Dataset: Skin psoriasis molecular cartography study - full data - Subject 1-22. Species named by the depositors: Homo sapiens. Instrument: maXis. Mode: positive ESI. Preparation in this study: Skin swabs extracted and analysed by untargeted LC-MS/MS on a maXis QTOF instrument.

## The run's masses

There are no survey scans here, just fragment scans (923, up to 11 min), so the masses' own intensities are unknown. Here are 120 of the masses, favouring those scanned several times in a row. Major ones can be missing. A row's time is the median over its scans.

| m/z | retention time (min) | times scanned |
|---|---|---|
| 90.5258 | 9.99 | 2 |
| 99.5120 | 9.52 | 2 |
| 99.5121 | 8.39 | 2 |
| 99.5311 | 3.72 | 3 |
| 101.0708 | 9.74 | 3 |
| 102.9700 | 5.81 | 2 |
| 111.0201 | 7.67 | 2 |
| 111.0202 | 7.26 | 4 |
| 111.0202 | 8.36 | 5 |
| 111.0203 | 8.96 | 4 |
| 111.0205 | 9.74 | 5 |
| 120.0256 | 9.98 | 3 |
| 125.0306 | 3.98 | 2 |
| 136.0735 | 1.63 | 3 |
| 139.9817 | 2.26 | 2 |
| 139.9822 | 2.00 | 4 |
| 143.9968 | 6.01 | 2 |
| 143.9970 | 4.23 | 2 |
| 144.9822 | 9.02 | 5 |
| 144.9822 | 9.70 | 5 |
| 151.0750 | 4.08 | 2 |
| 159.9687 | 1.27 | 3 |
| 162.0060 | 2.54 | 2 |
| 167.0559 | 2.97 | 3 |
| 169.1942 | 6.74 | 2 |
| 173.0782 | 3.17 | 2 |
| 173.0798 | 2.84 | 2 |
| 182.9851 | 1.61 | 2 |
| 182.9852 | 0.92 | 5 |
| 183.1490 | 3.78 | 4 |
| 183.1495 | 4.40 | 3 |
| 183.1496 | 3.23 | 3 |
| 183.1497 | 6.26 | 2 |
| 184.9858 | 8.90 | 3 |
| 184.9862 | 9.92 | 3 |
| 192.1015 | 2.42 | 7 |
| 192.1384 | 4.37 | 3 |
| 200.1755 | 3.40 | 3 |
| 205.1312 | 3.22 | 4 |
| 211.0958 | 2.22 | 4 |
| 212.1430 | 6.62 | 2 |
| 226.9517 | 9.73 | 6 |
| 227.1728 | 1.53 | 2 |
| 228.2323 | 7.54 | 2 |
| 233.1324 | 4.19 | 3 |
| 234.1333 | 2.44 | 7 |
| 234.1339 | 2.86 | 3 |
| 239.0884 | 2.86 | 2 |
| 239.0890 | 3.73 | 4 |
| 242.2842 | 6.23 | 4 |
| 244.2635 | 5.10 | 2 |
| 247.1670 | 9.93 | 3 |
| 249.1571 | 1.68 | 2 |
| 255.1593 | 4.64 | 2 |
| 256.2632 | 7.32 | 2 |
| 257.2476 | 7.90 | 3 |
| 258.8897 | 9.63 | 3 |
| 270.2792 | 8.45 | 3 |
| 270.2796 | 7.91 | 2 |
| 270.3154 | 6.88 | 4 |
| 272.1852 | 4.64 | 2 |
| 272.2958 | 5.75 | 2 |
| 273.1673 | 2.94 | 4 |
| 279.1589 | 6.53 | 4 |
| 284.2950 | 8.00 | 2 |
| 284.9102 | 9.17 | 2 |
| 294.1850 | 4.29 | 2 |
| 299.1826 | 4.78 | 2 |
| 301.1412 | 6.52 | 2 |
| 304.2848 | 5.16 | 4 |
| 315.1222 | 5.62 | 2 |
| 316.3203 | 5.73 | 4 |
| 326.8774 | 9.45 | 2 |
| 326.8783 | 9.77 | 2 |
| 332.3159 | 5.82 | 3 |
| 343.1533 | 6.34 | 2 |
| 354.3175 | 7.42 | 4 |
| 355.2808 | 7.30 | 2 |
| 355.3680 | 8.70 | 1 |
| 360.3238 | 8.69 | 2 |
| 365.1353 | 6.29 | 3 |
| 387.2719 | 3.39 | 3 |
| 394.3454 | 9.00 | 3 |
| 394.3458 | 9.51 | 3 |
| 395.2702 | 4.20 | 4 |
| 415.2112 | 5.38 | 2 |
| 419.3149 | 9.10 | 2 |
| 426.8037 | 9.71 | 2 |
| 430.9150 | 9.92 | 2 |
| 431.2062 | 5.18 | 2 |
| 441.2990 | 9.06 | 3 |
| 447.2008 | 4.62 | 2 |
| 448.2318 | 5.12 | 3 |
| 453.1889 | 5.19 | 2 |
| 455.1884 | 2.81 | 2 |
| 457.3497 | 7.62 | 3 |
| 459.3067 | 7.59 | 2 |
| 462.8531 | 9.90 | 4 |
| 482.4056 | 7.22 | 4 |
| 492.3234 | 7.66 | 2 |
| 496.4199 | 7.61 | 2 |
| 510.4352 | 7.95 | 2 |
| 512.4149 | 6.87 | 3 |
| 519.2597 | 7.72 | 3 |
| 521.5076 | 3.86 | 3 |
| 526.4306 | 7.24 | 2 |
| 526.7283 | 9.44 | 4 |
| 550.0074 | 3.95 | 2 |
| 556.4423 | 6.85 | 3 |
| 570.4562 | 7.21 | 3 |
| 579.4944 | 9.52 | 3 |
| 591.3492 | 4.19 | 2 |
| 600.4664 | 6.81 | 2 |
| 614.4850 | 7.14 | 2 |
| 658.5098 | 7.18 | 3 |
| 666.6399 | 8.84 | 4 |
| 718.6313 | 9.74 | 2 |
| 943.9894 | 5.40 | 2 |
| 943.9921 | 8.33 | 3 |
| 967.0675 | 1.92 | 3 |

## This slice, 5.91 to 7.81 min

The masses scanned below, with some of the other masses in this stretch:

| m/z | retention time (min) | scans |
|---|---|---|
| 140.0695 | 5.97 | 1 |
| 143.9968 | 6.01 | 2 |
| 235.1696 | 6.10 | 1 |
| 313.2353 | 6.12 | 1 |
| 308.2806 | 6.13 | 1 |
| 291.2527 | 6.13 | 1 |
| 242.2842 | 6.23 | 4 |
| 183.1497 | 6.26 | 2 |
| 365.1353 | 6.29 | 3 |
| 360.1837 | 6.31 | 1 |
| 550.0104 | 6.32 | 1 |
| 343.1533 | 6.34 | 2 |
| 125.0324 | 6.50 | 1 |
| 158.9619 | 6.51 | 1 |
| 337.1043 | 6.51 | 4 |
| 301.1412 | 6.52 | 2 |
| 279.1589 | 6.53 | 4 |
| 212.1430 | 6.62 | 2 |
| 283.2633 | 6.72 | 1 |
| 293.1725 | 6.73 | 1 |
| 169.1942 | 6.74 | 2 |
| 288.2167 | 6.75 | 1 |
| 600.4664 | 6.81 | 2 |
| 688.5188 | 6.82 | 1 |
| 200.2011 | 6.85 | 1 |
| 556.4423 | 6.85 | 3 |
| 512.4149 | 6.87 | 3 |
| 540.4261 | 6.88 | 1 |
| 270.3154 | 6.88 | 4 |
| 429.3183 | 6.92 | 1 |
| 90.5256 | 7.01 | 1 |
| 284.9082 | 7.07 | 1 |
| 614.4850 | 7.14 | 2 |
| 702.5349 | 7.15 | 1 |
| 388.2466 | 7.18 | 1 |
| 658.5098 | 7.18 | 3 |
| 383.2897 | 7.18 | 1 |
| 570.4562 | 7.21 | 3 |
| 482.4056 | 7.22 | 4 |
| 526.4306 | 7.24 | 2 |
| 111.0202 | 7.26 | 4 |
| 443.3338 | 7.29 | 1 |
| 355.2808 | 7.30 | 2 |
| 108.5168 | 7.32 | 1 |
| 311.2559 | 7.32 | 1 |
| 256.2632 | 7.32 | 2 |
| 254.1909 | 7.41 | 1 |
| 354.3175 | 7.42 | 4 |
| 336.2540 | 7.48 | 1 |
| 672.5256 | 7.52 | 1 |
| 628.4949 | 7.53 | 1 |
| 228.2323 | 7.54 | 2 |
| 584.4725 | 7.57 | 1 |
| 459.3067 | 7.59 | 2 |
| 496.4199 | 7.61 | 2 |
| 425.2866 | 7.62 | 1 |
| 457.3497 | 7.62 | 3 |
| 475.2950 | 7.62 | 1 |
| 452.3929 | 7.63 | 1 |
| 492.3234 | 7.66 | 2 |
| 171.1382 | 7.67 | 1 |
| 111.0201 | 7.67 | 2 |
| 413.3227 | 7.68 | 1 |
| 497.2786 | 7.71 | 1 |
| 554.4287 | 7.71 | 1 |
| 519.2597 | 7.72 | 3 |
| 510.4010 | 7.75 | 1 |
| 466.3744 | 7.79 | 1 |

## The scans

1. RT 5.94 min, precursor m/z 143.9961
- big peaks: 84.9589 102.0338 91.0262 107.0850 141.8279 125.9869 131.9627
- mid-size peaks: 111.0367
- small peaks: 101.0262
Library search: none. Formula: undetermined.

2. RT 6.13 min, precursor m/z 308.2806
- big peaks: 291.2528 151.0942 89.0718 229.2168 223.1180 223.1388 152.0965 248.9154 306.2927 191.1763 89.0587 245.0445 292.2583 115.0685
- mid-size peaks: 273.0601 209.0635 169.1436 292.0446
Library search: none. Formula: undetermined. Neutral losses: NH3 to 291.2528.

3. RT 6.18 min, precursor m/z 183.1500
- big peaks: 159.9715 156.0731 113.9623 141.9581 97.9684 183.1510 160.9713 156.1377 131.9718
C10H19N2O+; most likely C10H18N2O as [M+H]+. No structure assigned. Some main peaks are unassigned, so the spectrum may be mixed.

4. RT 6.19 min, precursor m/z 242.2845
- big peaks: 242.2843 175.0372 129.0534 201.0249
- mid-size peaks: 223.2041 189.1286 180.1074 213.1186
Tentative composition C16H36N+.

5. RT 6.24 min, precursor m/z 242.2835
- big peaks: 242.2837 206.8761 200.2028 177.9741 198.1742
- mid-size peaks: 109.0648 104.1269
Tentative composition C16H36N+. Some main peaks are unassigned, so the spectrum may be mixed.

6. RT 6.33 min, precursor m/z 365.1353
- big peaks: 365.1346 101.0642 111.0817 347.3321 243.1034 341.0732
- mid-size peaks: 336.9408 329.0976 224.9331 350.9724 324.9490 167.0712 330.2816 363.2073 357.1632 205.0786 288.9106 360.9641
Tentative composition C20H22NaO5+. This scan alone may not settle the call. Some main peaks are unassigned, so the spectrum may be mixed.

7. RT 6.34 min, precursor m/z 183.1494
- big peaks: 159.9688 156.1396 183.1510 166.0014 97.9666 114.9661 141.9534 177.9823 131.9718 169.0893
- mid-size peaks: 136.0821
The ion is C10H19N2O+. This scan alone may not settle the call. Some main peaks are unassigned, so the spectrum may be mixed.

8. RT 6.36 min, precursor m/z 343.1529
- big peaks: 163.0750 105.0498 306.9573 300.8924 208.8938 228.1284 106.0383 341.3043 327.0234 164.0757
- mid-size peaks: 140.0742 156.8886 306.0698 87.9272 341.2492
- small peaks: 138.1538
The ion is C20H23O5+. This scan alone may not settle the call. Some main peaks are unassigned, so the spectrum may be mixed.

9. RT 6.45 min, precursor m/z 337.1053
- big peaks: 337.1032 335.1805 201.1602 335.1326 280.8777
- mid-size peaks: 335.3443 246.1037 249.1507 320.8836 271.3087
Tentative composition C18H18NaO5+. Another ion of the same compound would help confirm this. Some main peaks are unassigned, so the spectrum may be mixed.

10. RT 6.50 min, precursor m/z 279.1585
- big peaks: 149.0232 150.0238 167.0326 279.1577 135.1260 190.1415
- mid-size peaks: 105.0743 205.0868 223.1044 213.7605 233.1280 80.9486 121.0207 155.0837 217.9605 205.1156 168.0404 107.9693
C16H23O4+; most likely C16H22O4 as [M+H]+. No structure assigned. Some main peaks are unassigned, so the spectrum may be mixed.

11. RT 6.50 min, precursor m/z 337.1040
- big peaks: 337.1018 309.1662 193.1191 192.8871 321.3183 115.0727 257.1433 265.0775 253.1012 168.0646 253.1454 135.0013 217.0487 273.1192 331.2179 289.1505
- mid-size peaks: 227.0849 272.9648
Tentative composition C18H18NaO5+. Another ion of the same compound would help confirm this. Some main peaks are unassigned, so the spectrum may be mixed.

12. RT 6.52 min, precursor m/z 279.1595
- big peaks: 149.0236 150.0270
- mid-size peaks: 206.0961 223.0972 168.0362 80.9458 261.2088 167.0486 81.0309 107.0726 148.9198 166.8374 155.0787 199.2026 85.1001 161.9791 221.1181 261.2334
[M+H]+ of C16H22O4; a weak lead is Dibutyl phthalate, CCCCOC(=O)c1ccccc1C(=O)OCCCC or something close to it. Some main peaks are unassigned, so the spectrum may be mixed.

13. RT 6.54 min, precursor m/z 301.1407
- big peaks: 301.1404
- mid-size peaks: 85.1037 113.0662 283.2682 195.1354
Elutes with scan 12, and together they fit one molecule, C16H22O4, as [M+H]+ there and [M+Na]+ here. So this ion is probably C16H22NaO4+.

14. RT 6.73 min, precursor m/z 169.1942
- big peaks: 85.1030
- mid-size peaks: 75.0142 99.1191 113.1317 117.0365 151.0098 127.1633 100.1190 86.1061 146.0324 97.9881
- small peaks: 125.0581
Tentative composition C12H25+. This scan alone may not settle the call. Some main peaks are unassigned, so the spectrum may be mixed.

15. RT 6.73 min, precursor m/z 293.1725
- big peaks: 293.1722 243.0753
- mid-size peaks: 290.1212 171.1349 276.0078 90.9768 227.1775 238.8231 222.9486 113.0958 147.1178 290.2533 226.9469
The ion is C15H26NaO4+. Another ion of the same compound would help confirm this.

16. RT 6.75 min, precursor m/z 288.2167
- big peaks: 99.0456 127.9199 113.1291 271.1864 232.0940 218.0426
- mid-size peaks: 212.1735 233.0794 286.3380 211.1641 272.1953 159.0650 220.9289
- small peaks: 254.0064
The ion is C15H30NO4+. Some main peaks are unassigned, so the spectrum may be mixed.

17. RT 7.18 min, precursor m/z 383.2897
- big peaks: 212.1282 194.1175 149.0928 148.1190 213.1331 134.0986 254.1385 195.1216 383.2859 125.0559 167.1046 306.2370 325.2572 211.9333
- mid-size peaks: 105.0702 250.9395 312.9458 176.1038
Tentative composition C21H39N2O4+.

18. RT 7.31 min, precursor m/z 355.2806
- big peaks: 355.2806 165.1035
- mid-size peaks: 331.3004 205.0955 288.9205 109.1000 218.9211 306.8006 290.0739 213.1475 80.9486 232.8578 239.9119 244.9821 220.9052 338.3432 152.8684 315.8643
Tentative composition C19H40NaO4+. Another ion of the same compound would help confirm this. Some main peaks are unassigned, so the spectrum may be mixed.

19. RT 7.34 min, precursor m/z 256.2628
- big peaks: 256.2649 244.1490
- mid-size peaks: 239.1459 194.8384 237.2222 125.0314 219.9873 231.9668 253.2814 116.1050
Tentative composition C16H34NO+. This scan alone may not settle the call.

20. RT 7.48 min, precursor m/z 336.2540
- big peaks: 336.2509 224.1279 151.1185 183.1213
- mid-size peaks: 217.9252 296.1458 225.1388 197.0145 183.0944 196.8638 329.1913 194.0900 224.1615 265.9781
Tentative composition C20H34NO3+. Some main peaks are unassigned, so the spectrum may be mixed.

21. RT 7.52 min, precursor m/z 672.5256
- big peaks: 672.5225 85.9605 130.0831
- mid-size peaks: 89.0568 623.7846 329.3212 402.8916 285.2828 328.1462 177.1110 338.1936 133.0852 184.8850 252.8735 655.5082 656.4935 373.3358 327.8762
Tentative composition C34H74NO11+.

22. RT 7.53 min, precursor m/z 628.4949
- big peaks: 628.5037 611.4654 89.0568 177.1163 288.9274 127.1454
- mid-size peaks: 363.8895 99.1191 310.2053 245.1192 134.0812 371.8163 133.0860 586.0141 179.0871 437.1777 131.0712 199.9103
Tentative composition C32H70NO10+. This scan alone may not settle the call.

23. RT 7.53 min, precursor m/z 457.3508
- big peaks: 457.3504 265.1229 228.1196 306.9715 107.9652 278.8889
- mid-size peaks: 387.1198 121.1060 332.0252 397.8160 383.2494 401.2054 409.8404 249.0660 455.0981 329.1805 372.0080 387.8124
The ion is C24H50NaO6+. Another ion of the same compound would help confirm this. Some main peaks are unassigned, so the spectrum may be mixed.

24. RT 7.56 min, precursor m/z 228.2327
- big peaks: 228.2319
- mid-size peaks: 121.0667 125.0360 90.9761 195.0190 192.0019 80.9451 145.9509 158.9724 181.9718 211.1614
Tentative composition C14H30NO+. This scan alone may not settle the call. Some main peaks are unassigned, so the spectrum may be mixed.

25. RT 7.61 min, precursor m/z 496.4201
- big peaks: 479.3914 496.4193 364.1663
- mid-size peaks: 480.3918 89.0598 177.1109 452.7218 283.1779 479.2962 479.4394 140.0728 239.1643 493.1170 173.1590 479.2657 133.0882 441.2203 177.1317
Tentative composition C26H58NO7+.
Annotated peaks:
m/z 496.4193 C26H58NO7+ (precursor)
m/z 480.3918 C25H54NO7+ loss of CH4
m/z 479.3914 C26H55O7+ loss of NH3
m/z 239.1643 C14H23O3+
Possible structures for C26H54O7 [M+NH4]+ (probability):
3,6,9,12,15,18-Hexaoxadotriacontan-1-ol, CCCCCCCCCCCCCCOCCOCCOCCOCCOCCOCCO 0.20
other 0.80

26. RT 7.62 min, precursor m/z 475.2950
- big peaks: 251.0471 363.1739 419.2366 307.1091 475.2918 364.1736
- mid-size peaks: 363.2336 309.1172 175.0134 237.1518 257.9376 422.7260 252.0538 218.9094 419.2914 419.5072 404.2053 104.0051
Tentatively bis(2,4-ditert-butylphenyl) hydrogen phosphate, CC(C)(C)c1ccc(OP(=O)(O)Oc2ccc(C(C)(C)C)cc2C(C)(C)C)c(C(C)(C)C)c1 (C28H43O4P, [M+H]+). This scan alone may not settle the call.
Annotated peaks:
m/z 475.2918 C28H44O4P+ (precursor)
m/z 419.2366 C24H36O4P+ loss of C4H8
m/z 363.1739 C20H28O4P+
m/z 307.1091 C16H20O4P+
m/z 252.0538 C12H13O4P+•
Possible structures for C28H43O4P [M+H]+ (probability):
bis(2,4-ditert-butylphenyl) hydrogen phosphate, CC(C)(C)c1ccc(OP(=O)(O)Oc2ccc(C(C)(C)C)cc2C(C)(C)C)c(C(C)(C)C)c1 0.53
bis(3,5-ditert-butylphenyl) hydrogen phosphate, CC(C)(C)c1cc(OP(=O)(O)Oc2cc(C(C)(C)C)cc(C(C)(C)C)c2)cc(C(C)(C)C)c1 0.03
other 0.44

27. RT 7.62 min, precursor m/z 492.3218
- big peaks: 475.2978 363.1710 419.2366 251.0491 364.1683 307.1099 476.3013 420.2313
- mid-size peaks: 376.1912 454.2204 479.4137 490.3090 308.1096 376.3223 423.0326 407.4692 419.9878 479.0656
Comes out with scan 26, and the two masses fit one molecule, C28H43O4P, as [M+H]+ there and [M+NH4]+ here. That would make the ion C28H47NO4P+.
Annotated peaks:
m/z 475.2978 C28H44O4P+ loss of NH3
m/z 420.2313 C23H35NO4P+ loss of C5H12
m/z 419.2366 C24H36O4P+ loss of C4H11N
m/z 364.1683 C19H27NO4P+
m/z 363.1710 C20H28O4P+
m/z 307.1099 C16H20O4P+

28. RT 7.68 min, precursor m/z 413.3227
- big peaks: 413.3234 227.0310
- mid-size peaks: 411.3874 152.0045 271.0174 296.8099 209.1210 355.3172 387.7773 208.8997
Tentative composition C22H46NaO5+. Another ion of the same compound would help confirm this.

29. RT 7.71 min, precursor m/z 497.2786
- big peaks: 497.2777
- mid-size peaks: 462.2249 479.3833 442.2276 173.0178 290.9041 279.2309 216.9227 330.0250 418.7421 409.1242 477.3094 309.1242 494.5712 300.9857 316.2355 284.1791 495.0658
Tentative composition C28H43NaO4P+. Another ion of the same compound would help confirm this.

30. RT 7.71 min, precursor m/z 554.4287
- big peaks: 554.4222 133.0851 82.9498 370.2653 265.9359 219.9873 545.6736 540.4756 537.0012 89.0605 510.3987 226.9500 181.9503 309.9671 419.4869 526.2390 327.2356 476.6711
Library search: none. Formula: undetermined.

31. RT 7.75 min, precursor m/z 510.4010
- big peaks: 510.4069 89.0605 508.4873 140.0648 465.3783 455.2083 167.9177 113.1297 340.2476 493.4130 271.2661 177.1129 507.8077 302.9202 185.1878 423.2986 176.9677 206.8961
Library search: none. Formula: undetermined. Neutral losses: CH3NO to 465.3783.

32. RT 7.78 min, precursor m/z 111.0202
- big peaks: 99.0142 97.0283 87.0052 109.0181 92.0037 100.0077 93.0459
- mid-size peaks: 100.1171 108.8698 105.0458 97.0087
Tentative composition C2H8O3P+. This scan alone may not settle the call. Some main peaks are unassigned, so the spectrum may be mixed.

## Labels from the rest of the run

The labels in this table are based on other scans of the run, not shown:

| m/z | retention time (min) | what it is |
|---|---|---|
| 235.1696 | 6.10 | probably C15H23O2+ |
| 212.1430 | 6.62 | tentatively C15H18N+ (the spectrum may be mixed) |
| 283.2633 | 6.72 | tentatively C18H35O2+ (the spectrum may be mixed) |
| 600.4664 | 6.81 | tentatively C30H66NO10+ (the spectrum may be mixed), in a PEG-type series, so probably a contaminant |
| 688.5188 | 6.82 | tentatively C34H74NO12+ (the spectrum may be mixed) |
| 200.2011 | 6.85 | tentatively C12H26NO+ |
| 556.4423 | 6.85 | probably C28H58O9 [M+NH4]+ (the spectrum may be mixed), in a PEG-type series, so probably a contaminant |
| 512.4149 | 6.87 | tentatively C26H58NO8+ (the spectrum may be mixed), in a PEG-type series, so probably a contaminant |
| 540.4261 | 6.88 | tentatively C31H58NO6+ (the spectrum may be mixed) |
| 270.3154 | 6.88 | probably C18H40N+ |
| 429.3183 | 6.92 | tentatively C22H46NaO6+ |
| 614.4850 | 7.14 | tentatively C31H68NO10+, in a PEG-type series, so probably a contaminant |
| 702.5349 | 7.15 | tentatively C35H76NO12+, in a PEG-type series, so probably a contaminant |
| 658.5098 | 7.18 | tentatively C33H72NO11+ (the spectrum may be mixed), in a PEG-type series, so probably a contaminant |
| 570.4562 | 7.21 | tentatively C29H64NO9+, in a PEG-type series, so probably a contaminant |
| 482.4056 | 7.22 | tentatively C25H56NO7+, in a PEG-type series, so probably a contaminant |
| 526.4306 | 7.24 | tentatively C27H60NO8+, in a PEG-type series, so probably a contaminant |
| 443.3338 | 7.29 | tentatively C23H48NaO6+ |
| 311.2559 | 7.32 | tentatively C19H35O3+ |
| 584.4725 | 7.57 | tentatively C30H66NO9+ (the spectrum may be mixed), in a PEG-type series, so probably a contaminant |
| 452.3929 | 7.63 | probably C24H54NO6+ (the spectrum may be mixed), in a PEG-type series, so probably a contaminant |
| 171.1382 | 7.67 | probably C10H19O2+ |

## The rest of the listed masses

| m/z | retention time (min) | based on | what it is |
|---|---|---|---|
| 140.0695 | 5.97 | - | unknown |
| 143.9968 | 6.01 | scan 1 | unknown |
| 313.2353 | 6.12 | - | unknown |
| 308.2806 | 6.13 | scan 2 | unknown |
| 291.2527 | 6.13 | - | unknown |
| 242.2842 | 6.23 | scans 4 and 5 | tentatively C16H36N+ |
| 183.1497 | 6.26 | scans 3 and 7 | probably C10H18N2O [M+H]+ (the spectrum may be mixed) |
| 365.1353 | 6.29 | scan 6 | tentatively C20H22NaO5+ (the spectrum may be mixed) |
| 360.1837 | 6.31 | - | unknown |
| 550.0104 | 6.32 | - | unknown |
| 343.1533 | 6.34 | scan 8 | probably C20H23O5+ (the spectrum may be mixed) |
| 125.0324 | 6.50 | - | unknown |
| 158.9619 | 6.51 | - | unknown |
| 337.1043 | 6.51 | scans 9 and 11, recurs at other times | tentatively C18H18NaO5+ (the spectrum may be mixed) (perhaps background, or a peak's tail) |
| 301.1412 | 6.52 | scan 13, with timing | probably [M+Na]+ of the molecule that gives 279.1589 (tentatively Dibutyl phthalate or an isomer), usually a lab contaminant |
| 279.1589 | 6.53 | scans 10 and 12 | tentatively Dibutyl phthalate or an isomer, C16H22O4 [M+H]+ (the spectrum may be mixed), usually a lab contaminant |
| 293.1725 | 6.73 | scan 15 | probably C15H26NaO4+ |
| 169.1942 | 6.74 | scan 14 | tentatively C12H25+ (the spectrum may be mixed) |
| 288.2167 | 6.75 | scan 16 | probably C15H30NO4+ (the spectrum may be mixed) |
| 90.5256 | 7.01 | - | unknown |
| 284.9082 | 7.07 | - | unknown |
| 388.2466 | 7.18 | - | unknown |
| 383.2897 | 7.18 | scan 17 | tentatively C21H39N2O4+ |
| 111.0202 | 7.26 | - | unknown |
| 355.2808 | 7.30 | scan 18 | tentatively C19H40NaO4+ (the spectrum may be mixed) |
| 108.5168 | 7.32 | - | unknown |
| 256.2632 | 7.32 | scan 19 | tentatively C16H34NO+ |
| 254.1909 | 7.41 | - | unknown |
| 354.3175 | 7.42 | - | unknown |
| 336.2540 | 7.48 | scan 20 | tentatively C20H34NO3+ (the spectrum may be mixed) |
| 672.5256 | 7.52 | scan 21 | tentatively C34H74NO11+, in a PEG-type series, so probably a contaminant |
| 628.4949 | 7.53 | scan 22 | tentatively C32H70NO10+, in a PEG-type series, so probably a contaminant |
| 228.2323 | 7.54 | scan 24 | tentatively C14H30NO+ (the spectrum may be mixed) |
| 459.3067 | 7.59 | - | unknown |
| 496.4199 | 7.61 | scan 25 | tentatively C26H58NO7+, in a PEG-type series, so probably a contaminant |
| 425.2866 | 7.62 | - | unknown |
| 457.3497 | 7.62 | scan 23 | probably C24H50NaO6+ (the spectrum may be mixed) |
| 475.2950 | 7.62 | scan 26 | tentatively bis(2,4-ditert-butylphenyl) hydrogen phosphate, C28H43O4P [M+H]+, usually a lab contaminant |
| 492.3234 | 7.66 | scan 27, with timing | probably [M+NH4]+ of the molecule that gives 475.2950 (C28H43O4P), usually a lab contaminant |
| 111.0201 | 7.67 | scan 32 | tentatively C2H8O3P+ (the spectrum may be mixed) |
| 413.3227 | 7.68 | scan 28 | tentatively C22H46NaO5+ |
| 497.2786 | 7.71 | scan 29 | tentatively C28H43NaO4P+ |
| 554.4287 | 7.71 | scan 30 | unknown |
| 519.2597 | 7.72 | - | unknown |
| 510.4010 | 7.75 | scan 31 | unknown |
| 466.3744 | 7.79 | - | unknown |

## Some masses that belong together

- At 6.53 min, 2 masses probably come from one molecule, tentatively Dibutyl phthalate or an isomer (C16H22O4), usually a lab contaminant: 279.1589 [M+H]+ and 301.1412 [M+Na]+.
- At 7.62 min, 2 masses probably come from one molecule, tentatively bis(2,4-ditert-butylphenyl) hydrogen phosphate (C28H43O4P), usually a lab contaminant: 475.2950 [M+H]+ and 492.3234 [M+NH4]+.